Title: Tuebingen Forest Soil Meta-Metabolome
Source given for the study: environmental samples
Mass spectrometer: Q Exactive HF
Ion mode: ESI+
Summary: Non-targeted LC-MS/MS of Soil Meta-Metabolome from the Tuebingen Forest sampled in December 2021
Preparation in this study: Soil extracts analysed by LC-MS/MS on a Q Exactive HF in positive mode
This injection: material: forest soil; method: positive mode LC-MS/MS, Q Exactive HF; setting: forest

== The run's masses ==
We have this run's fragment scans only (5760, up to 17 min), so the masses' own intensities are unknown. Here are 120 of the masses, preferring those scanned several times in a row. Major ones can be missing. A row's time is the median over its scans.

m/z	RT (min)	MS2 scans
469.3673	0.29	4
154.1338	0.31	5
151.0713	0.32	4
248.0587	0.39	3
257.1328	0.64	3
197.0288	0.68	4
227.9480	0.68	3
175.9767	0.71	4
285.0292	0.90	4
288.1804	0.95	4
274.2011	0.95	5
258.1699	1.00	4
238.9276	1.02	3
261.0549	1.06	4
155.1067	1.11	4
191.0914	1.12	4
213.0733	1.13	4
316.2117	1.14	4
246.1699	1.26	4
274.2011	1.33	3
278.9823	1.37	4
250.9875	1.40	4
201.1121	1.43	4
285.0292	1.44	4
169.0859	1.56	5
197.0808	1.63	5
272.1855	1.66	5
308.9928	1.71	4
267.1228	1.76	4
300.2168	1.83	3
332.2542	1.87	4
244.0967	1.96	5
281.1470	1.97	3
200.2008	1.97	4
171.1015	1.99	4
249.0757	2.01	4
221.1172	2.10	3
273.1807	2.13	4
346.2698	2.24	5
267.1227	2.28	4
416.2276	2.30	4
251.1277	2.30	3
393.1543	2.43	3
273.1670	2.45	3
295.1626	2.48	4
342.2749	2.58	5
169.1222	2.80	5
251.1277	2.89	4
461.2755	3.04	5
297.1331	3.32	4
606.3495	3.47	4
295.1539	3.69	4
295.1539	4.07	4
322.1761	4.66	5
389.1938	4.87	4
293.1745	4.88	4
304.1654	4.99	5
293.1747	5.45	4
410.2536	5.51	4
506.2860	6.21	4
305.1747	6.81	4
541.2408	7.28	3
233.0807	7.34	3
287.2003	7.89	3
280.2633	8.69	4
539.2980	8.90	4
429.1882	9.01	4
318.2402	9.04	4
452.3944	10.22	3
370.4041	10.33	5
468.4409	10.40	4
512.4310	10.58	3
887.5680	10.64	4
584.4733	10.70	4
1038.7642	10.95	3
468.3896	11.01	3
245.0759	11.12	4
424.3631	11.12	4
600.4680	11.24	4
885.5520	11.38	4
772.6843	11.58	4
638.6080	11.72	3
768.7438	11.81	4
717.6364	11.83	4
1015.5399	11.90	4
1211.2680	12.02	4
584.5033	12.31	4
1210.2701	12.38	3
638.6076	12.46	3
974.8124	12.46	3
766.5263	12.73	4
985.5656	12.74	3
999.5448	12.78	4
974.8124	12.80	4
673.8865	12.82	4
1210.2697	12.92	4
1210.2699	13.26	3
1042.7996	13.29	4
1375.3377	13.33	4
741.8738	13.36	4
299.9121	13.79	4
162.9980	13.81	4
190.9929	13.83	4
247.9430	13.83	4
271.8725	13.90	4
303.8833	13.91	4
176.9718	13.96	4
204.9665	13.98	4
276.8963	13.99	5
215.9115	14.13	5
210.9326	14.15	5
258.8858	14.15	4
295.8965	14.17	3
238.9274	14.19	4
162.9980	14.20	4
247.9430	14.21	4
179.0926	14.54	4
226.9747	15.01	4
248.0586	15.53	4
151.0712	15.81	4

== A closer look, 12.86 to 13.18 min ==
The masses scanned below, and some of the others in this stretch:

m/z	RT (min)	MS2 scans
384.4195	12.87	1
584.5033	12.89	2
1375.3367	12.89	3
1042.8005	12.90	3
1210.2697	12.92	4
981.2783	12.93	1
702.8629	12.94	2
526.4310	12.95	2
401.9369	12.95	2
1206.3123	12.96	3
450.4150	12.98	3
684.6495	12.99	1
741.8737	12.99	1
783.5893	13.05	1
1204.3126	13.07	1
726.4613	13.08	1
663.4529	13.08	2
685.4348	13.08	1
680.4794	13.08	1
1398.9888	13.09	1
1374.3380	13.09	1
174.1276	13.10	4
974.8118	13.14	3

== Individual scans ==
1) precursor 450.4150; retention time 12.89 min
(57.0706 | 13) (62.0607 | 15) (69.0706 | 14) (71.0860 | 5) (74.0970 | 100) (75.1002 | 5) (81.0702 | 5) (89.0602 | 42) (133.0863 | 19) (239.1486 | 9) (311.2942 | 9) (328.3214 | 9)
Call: Best ion formula, uncertain: C25H56NO5+. Estimated probability 0.66.
Peaks:
81.0702 C6H9+
71.0860 C5H11+
69.0706 C5H9+
57.0706 C4H9+

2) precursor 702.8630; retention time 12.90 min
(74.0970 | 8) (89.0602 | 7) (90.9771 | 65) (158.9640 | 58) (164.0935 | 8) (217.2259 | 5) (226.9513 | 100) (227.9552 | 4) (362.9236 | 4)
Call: Small ions: 164.0935 C7H10N5+, 89.0602 C4H9O2+, 74.0970 C4H12N+.

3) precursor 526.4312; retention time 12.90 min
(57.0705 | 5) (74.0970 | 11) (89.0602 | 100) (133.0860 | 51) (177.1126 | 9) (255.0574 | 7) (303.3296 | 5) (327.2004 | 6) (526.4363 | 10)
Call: Best ion formula, uncertain: C27H60NO8+. Estimated probability 0.62. Likely class: Organooxygen compounds.
Possible structures for C27H56O8 [M+NH4]+ (probability):
CCCCCCCCCCCCCOCCOCCOCCOCCOCCOCCOCCO 0.24
CC(C)CCCCCCCCCCOCCOCCOCCOCCOCCOCCOCCO 0.03
CCCCCCCCCCCC(C)OCCOCCOCCOCCOCCOCCOCCO (in silico) 0.03
other 0.70
Peaks:
526.4363 C27H60NO8+ precursor
57.0705 C4H9+

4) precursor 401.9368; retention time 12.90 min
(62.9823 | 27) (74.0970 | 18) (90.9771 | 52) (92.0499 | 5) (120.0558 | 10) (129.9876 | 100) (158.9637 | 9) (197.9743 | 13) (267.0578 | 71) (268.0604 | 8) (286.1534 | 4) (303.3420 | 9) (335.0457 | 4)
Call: Reads as inorganic or metal-containing ion. This scan alone may not settle the call. Estimated probability 0.78.

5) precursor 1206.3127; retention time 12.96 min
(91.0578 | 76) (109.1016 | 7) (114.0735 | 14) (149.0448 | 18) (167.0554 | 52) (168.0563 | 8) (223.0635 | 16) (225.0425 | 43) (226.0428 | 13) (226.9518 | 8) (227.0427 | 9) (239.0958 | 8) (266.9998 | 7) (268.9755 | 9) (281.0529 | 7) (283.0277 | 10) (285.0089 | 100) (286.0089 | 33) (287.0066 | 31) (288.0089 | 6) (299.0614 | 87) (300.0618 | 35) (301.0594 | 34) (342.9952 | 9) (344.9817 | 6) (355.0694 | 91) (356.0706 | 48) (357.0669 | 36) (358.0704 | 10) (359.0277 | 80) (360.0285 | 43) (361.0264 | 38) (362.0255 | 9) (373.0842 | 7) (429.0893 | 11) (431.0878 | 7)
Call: Reads as siloxane background ion. Estimated probability 0.95.

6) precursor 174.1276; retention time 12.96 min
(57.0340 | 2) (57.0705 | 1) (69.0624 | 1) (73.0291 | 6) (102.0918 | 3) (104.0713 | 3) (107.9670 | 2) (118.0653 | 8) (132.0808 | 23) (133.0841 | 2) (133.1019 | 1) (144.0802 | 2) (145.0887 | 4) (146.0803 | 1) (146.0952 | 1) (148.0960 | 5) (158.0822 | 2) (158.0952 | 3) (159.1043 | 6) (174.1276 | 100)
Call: [M+H]+ of C12H15N; a weak lead is 2,2,4-Trimethyl-1,2-dihydroquinoline, CC1=CC(C)(C)Nc2ccccc21 or something close to it. Estimated probability 0.57. Likely class: Quinolines and derivatives. This scan alone may not settle the call.
Possible structures for C12H15N [M+H]+ (probability):
2,2,4-Trimethyl-1,2-dihydroquinoline, CC1=CC(C)(C)Nc2ccccc21 0.39
other 0.61
Peaks:
174.1276 C12H16N+ precursor
159.1043 C11H13N+•
144.0802 C10H10N+
132.0808 C9H10N+
118.0653 C8H8N+
57.0705 C4H9+

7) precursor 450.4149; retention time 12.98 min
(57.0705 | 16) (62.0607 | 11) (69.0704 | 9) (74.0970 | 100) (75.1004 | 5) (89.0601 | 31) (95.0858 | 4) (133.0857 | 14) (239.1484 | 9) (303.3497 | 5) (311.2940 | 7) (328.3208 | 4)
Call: Best ion formula, uncertain: C25H56NO5+. Estimated probability 0.66.
Peaks:
95.0858 C7H11+
69.0704 C5H9+
57.0705 C4H9+

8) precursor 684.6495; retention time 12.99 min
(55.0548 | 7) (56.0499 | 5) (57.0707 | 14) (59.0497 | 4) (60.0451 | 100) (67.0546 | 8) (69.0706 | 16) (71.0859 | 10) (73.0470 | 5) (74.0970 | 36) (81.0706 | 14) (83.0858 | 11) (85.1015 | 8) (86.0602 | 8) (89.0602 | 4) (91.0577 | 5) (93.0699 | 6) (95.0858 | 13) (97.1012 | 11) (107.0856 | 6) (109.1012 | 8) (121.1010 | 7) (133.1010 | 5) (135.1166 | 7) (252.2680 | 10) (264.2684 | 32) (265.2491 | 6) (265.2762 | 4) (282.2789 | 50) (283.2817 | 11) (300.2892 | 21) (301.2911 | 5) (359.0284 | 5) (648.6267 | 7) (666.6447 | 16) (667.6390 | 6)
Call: Likely formula C42H85NO5 ([M+H]+, ion C42H86NO5+). Estimated probability 0.97.
Peaks:
282.2789 C18H36NO+
264.2684 C18H34N+
135.1166 C10H15+
109.1012 C8H13+
107.0856 C8H11+
97.1012 C7H13+
95.0858 C7H11+
93.0699 C7H9+
86.0602 C4H8NO+
85.1015 C6H13+
83.0858 C6H11+
81.0706 C6H9+
74.0970 C4H12N+
71.0859 C5H11+
69.0706 C5H9+
67.0546 C5H7+
60.0451 C2H6NO+
59.0497 C3H7O+
57.0707 C4H9+
56.0499 C3H6N+
55.0548 C4H7+

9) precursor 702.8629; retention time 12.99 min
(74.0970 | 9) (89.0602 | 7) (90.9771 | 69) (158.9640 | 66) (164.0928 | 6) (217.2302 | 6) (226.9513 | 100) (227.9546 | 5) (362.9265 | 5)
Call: Small ions: 89.0602 C4H9O2+, 74.0970 C4H12N+.

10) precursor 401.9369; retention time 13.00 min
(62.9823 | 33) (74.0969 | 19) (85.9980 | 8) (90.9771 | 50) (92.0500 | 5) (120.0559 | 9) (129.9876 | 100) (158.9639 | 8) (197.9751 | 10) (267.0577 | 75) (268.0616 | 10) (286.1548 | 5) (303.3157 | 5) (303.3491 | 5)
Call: Reads as inorganic or metal-containing ion. Estimated probability 0.80.

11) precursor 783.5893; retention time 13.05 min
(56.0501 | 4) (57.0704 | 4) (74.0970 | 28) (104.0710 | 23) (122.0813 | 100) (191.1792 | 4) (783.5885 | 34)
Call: Small ions: 122.0813 C4H12NO3+, 104.0710 C4H10NO2+, 74.0970 C4H12N+.

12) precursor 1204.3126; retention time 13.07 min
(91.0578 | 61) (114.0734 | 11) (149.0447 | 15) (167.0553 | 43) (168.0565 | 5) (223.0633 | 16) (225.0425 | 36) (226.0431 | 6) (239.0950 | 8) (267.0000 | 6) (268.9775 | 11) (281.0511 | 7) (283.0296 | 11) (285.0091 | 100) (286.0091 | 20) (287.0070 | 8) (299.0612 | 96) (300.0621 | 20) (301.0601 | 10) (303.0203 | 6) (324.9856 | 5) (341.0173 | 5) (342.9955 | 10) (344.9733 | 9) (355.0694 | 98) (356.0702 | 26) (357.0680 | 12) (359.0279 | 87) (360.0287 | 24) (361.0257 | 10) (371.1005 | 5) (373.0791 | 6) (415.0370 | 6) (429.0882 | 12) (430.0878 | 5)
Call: Reads as siloxane background ion. Estimated probability 0.95.

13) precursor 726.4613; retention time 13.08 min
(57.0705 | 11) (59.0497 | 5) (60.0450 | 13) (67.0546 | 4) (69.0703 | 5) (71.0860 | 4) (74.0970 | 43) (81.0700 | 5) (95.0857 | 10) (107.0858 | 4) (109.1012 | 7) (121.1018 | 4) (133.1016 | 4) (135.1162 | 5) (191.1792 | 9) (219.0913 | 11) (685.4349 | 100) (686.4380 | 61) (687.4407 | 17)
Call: Small ions: 109.1012 C8H13+, 95.0857 C7H11+, 81.0700 C6H9+, 74.0970 C4H12N+, 60.0450 C2H6NO+.

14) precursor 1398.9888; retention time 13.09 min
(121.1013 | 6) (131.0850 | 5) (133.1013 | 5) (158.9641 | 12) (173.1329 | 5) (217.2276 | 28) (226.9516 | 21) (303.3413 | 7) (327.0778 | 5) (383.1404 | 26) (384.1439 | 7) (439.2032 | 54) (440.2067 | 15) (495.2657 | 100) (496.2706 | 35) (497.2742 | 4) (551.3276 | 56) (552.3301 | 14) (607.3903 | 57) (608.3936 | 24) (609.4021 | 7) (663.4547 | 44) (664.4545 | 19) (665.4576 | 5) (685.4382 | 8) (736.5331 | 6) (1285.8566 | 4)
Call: Small ions: 173.1329 C13H17+.

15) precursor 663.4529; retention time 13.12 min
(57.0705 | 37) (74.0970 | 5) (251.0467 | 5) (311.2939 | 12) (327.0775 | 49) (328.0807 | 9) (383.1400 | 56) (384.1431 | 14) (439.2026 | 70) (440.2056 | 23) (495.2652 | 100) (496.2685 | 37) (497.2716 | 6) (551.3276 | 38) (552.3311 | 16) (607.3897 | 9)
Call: The ion is C42H64O4P+.

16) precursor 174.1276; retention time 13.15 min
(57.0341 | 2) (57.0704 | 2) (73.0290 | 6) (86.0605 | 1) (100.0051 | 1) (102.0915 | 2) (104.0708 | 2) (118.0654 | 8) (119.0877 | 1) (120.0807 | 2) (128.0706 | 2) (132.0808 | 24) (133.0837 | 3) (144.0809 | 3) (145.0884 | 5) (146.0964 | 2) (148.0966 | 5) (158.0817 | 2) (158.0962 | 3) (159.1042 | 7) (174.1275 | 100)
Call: [M+H]+ of C12H15N, probably 2,2,4-Trimethyl-1,2-dihydroquinoline, CC1=CC(C)(C)Nc2ccccc21. Estimated probability 0.73.
Possible structures for C12H15N [M+H]+ (probability):
2,2,4-Trimethyl-1,2-dihydroquinoline, CC1=CC(C)(C)Nc2ccccc21 0.73
other 0.27
Peaks:
174.1275 C12H16N+ precursor
159.1042 C11H13N+•
158.0962 C11H12N+
146.0964 C10H12N+
144.0809 C10H10N+
132.0808 C9H10N+
120.0807 C8H10N+
118.0654 C8H8N+
57.0704 C4H9+

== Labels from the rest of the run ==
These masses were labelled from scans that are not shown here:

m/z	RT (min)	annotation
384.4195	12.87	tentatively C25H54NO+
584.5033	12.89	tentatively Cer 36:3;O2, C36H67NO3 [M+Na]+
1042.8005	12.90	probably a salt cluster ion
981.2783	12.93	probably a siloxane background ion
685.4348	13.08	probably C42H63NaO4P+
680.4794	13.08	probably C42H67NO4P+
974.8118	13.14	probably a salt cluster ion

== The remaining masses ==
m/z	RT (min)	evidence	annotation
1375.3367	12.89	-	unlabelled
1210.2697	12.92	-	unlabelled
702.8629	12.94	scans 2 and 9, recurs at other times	unlabelled (perhaps background, or a peak's tail)
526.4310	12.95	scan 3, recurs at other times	tentatively C27H60NO8+ (perhaps background, or a peak's tail)
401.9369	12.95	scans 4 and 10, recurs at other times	probably an inorganic or metal-containing ion (perhaps background, or a peak's tail)
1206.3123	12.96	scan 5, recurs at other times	probably a siloxane background ion (perhaps background, or a peak's tail)
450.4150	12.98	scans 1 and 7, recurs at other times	tentatively C25H56NO5+ (perhaps background, or a peak's tail)
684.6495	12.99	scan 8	probably C42H85NO5 [M+H]+
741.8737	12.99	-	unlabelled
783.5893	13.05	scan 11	unlabelled
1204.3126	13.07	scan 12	probably a siloxane background ion
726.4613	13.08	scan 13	unlabelled
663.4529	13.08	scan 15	probably C42H64O4P+
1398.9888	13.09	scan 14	unlabelled
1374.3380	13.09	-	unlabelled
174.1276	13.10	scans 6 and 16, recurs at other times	likely 2,2,4-Trimethyl-1,2-dihydroquinoline, C12H15N [M+H]+, usually a lab contaminant (perhaps background, or a peak's tail)